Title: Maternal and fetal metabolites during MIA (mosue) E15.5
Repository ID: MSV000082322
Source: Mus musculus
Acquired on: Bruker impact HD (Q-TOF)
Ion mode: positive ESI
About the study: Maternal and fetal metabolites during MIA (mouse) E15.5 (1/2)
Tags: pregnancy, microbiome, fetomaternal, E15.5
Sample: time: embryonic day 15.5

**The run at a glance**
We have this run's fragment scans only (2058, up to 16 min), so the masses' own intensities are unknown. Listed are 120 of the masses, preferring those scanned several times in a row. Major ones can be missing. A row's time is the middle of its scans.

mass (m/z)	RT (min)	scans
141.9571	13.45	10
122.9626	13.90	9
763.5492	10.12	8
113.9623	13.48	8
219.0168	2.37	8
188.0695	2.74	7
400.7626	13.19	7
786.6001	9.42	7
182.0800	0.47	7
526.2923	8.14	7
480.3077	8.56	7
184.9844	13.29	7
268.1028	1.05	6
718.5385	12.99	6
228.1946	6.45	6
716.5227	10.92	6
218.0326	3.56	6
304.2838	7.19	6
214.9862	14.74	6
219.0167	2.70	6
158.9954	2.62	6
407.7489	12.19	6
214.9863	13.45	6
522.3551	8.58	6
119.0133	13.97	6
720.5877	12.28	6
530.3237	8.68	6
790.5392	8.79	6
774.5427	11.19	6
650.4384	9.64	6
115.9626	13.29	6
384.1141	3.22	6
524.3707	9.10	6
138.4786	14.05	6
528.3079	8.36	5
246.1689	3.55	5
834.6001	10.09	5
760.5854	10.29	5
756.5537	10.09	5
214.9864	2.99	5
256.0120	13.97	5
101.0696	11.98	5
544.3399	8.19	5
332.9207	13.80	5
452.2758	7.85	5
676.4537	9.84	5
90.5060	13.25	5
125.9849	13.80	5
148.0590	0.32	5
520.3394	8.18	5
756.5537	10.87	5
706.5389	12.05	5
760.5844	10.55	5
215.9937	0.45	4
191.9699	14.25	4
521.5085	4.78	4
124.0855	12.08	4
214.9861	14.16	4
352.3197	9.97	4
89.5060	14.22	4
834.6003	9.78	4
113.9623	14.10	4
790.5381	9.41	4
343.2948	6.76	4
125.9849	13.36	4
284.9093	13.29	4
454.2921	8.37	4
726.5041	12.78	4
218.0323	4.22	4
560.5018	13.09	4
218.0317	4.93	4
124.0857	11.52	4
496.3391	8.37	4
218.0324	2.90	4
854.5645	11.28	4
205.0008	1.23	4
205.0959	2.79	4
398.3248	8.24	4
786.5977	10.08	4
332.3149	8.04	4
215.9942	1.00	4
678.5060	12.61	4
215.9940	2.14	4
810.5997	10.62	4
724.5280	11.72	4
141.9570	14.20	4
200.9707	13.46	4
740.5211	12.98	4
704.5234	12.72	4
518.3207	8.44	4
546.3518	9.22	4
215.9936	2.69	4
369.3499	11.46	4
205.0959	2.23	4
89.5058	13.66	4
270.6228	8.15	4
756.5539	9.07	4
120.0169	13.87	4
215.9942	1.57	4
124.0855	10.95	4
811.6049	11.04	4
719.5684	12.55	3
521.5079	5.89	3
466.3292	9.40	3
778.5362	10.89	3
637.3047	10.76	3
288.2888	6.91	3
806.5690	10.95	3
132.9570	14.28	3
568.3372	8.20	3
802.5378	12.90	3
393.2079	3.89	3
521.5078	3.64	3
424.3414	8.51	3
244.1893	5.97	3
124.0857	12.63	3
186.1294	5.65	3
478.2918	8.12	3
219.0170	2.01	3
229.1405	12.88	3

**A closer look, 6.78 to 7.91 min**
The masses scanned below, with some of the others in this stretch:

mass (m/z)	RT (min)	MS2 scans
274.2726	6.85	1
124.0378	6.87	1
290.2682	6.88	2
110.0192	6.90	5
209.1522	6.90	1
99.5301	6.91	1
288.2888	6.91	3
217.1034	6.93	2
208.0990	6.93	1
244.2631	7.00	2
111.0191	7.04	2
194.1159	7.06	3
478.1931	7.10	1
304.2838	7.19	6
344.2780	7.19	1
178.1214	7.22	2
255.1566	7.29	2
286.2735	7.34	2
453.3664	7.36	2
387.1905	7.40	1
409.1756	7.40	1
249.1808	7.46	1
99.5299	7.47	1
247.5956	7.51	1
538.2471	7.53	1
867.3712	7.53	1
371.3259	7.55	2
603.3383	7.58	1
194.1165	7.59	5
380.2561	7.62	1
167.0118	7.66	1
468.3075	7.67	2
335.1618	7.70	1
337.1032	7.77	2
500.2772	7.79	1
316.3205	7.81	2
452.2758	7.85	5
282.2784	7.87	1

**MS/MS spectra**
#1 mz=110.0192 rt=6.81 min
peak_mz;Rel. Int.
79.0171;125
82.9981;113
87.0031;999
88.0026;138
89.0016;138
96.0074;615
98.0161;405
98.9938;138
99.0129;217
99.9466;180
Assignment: Reads as inorganic or metal-containing ion.

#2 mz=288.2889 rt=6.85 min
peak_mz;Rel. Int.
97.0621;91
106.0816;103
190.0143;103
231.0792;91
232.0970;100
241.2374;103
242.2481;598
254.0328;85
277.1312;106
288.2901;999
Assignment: Likely formula C17H37NO2 ([M+H]+, ion C17H38NO2+).

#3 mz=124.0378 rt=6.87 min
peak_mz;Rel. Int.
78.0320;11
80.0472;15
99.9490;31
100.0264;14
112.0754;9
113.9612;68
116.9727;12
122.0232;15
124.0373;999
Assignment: Neutral losses: CO2 to 80.0472, CH2O2 to 78.0320. Formula: undetermined. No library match.

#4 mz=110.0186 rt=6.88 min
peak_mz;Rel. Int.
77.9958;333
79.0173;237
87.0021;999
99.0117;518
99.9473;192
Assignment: Reads as inorganic or metal-containing ion. A better scan would help confirm this.

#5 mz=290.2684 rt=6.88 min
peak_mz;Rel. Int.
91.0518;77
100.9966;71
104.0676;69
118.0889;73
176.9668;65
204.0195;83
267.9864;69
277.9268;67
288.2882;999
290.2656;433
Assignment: Tentative composition C16H36NO3+. A better scan would help confirm this. Much of the strong signal is not assigned to this ion.

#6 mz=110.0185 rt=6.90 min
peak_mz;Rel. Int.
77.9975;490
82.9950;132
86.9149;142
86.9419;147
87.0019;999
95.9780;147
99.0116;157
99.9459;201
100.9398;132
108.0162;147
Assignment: Reads as inorganic or metal-containing ion. A better scan would help confirm this.

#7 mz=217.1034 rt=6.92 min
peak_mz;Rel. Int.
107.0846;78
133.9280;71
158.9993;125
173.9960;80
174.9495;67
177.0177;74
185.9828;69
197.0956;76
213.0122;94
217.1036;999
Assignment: Neutral losses: HF to 197.0956. Formula: undetermined. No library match.

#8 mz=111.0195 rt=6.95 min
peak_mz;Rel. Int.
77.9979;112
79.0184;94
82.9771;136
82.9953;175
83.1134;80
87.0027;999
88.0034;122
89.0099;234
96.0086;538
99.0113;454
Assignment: Formula: undetermined. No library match.

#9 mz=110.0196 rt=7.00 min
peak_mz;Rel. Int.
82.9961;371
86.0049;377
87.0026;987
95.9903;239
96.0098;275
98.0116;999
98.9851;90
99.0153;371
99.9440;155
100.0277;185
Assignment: Reads as inorganic or metal-containing ion.

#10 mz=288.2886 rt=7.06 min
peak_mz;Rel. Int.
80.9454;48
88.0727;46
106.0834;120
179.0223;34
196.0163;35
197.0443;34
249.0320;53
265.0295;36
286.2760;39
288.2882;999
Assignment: Tentative composition C17H38NO2+. A better scan would help confirm this.

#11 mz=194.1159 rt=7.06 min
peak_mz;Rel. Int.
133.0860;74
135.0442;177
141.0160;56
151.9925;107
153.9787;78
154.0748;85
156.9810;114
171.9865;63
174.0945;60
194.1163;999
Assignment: Tentative composition C11H16NO2+. A better scan would help confirm this.

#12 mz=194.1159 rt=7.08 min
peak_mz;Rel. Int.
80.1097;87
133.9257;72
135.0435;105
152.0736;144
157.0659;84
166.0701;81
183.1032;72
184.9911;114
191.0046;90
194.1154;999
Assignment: Tentative composition C11H16NO2+. A better scan would help confirm this.

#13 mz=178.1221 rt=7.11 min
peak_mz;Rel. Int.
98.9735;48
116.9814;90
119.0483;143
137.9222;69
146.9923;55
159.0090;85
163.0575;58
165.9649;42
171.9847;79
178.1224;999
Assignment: Tentative composition C11H16NO+.

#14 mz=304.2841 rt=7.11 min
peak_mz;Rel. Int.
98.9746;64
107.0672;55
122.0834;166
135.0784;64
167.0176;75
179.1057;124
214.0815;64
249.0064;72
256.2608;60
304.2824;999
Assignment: Tentative composition C17H38NO3+.

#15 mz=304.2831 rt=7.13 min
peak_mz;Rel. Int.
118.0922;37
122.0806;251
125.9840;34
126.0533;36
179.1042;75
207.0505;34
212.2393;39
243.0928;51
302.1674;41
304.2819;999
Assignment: Tentative composition C17H38NO3+. A better scan would help confirm this.

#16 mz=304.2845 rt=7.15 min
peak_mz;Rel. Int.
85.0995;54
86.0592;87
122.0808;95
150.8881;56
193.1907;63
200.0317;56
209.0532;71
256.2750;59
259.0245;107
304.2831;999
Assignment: Tentative composition C17H38NO3+.

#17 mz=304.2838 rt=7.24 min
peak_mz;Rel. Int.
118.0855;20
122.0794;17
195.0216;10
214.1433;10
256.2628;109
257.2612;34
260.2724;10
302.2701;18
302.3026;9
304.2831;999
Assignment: Tentative composition C17H38NO3+.
Peak formulas, by exact mass: 304.2831 C17H38NO3+ (precursor); 256.2628 C16H34NO+ (CH4O2 lost); 118.0855 C5H12NO2+

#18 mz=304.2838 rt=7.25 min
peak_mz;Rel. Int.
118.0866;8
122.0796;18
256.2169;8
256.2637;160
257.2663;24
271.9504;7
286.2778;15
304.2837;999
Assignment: Tentatively N,N-bis(2-hydroxyethyl)tridecan-1-amine oxide, CCCCCCCCCCCCC[N+]([O-])(CCO)CCO or a related isomer (C17H37NO3, [M+H]+). Class: Organonitrogen compounds.
Possible structures for C17H37NO3 [M+H]+ (probability): N,N-bis(2-hydroxyethyl)tridecan-1-amine oxide, CCCCCCCCCCCCC[N+]([O-])(CCO)CCO, p=0.40; something else, p=0.60
Peak formulas, by exact mass: 256.2637 C16H34NO+ (CH4O2 lost); 122.0796 C4H12NO3+; 118.0866 C5H12NO2+

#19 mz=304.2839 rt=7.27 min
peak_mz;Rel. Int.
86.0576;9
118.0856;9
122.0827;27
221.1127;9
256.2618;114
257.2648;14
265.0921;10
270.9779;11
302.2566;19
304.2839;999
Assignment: Tentative composition C17H38NO3+.
Peak formulas, by exact mass: 304.2839 C17H38NO3+ (precursor); 256.2618 C16H34NO+ (CH4O2 lost); 118.0856 C5H12NO2+

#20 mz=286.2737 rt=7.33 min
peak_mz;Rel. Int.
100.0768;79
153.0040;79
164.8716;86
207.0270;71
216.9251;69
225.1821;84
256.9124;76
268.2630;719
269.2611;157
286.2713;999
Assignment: Likely formula C17H35NO2 ([M+H]+, ion C17H36NO2+).
Peak formulas, by exact mass: 286.2713 C17H36NO2+ (precursor); 268.2630 C17H34NO+ (H2O lost)

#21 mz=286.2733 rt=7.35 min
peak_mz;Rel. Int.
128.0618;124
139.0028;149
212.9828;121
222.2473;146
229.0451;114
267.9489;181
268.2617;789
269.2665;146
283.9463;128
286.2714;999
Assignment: Composition C17H36NO2+; not identified further.

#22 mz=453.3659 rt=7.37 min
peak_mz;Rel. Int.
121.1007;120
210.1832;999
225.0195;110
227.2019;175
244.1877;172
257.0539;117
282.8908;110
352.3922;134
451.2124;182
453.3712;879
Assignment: Ranked ion formulas (unconfirmed): C26H49N2O4+, score 0.16. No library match.

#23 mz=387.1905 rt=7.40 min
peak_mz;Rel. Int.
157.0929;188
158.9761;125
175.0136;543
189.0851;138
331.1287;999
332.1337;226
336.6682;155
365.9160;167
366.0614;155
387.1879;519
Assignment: Tentatively C#CCCCCC(=O)NC(=O)CC(NC(=O)CCc1ccc(C)cc1)C(=O)O or a related isomer (C21H26N2O5, [M+H]+).
Possible structures for C21H26N2O5 [M+H]+ (probability): C#CCCCCC(=O)NC(=O)CC(NC(=O)CCc1ccc(C)cc1)C(=O)O, p=0.38; something else, p=0.62
Peak formulas, by exact mass: 387.1879 C21H27N2O5+ (precursor); 331.1287 C17H19N2O5+ (C4H8 lost); 189.0851 C7H13N2O4+

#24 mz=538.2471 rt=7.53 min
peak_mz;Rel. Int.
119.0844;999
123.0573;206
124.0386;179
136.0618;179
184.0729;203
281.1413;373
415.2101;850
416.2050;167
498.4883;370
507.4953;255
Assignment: Formula: undetermined. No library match.

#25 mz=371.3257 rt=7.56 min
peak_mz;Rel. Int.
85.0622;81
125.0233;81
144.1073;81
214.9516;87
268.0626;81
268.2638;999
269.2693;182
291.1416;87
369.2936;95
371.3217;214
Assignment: Tentative composition C21H43N2O3+.
Peak formulas, by exact mass: 371.3217 C21H43N2O3+ (precursor); 268.2638 C17H34NO+; 125.0233 C6H5O3+

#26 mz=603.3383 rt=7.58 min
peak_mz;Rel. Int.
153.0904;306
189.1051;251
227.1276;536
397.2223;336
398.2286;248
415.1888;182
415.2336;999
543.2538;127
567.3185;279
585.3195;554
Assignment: Tentative composition C30H51O12+.

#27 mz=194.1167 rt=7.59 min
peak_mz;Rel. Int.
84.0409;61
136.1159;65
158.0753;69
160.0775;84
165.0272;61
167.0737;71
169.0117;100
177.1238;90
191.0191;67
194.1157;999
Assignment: Tentative composition C11H16NO2+.

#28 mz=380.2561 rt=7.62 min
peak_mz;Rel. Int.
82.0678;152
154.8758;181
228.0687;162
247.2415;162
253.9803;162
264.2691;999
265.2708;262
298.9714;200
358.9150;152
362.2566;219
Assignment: Tentative composition C18H39NO5P+. Much of the strong signal is not assigned to this ion.

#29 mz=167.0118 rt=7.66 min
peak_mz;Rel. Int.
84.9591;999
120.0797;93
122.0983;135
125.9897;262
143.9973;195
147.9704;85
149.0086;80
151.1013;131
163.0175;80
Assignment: Reads as inorganic or metal-containing ion.

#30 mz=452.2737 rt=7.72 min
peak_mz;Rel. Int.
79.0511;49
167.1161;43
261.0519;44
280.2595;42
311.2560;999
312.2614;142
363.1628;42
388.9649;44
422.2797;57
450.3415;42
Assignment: Tentative composition C21H43NO7P+.
Peak formulas, by exact mass: 311.2560 C19H35O3+

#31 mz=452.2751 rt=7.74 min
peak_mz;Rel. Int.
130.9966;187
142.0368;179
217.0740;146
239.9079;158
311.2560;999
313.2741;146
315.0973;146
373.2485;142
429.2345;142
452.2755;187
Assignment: Fragments are those of a lysophosphatidylethanolamine. Mass fits LPE 16:1, C21H42NO7P, as [M+H]+.
Peak formulas, by exact mass: 452.2755 C21H43NO7P+ (precursor); 373.2485 C20H38O4P+ (CH5NO3 lost); 313.2741 C19H37O3+; 311.2560 C19H35O3+

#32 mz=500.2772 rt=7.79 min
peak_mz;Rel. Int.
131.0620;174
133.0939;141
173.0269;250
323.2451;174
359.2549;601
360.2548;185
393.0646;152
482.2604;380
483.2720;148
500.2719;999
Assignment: lysophosphatidylethanolamine; LPE 20:5; C25H42NO7P; [M+H]+.
Peak formulas, by exact mass: 500.2719 C25H43NO7P+ (precursor); 483.2720 C25H42NO6P+•; 359.2549 C23H35O3+; 323.2451 C19H33NO3+•

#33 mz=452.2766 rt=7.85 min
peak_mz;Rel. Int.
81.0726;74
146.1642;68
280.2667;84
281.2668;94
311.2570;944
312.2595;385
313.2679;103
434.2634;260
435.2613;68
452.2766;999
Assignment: [M+H]+ of LPE 16:1, C21H42NO7P (rule-based lipid annotation).
Peak formulas, by exact mass: 452.2766 C21H43NO7P+ (precursor); 434.2634 C21H41NO6P+ (H2O lost); 311.2570 C19H35O3+

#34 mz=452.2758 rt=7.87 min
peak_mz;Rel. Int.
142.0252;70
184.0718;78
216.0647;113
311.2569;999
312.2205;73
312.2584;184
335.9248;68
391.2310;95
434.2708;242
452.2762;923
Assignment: Composition C21H43NO7P+; not identified further.
Peak formulas, by exact mass: 452.2762 C21H43NO7P+ (precursor); 311.2569 C19H35O3+; 184.0718 C5H15NO4P+; 142.0252 C2H9NO4P+

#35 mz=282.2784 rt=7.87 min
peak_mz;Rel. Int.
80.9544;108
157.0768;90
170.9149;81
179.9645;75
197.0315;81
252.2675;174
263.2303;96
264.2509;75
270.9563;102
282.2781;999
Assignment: Tentative composition C18H36NO+.

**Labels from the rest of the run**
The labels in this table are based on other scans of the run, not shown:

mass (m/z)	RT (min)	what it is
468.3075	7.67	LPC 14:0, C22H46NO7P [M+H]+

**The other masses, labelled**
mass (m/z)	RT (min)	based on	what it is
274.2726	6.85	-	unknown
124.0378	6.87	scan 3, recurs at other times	unknown (perhaps background, or a peak's tail)
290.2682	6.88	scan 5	tentatively C16H36NO3+ (the spectrum may be mixed)
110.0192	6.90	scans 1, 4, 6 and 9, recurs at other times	probably an inorganic or metal-containing ion (perhaps background, or a peak's tail)
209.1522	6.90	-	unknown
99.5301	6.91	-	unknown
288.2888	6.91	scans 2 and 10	probably C17H37NO2 [M+H]+
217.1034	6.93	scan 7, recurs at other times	unknown (perhaps background, or a peak's tail)
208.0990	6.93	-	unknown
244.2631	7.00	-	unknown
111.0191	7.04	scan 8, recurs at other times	unknown (perhaps background, or a peak's tail)
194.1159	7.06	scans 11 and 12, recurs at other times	tentatively C11H16NO2+ (perhaps background, or a peak's tail)
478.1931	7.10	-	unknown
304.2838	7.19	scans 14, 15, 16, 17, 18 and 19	tentatively N,N-bis(2-hydroxyethyl)tridecan-1-amine oxide or an isomer, C17H37NO3 [M+H]+, usually a lab contaminant
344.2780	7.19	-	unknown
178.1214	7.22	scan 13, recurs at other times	tentatively C11H16NO+ (perhaps background, or a peak's tail)
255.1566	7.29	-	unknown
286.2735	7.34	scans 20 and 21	probably C17H35NO2 [M+H]+
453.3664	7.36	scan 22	unknown
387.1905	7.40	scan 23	tentatively C#CCCCCC(=O)NC(=O)CC(NC(=O)CCc1ccc(C)cc1)C(=O)O or an isomer, C21H26N2O5 [M+H]+
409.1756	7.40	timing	probably [M+Na]+ of the molecule that gives 387.1905 (C21H26N2O5)
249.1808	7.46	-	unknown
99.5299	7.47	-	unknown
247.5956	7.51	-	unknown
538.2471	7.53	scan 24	unknown
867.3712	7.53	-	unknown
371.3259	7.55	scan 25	tentatively C21H43N2O3+
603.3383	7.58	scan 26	tentatively C30H51O12+
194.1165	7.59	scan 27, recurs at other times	tentatively C11H16NO2+ (perhaps background, or a peak's tail)
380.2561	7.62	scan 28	tentatively C18H39NO5P+ (the spectrum may be mixed)
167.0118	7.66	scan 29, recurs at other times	probably an inorganic or metal-containing ion (perhaps background, or a peak's tail)
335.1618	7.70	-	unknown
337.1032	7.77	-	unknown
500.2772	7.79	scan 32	LPE 20:5, C25H42NO7P [M+H]+
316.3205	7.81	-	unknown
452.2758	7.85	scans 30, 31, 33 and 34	LPE 16:1, C21H42NO7P [M+H]+
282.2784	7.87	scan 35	tentatively C18H36NO+

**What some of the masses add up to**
- At 7.40 min, 2 masses probably come from one molecule, tentatively C#CCCCCC(=O)NC(=O)CC(NC(=O)CCc1ccc(C)cc1)C(=O)O or an isomer (C21H26N2O5): 387.1905 [M+H]+ and 409.1756 [M+Na]+.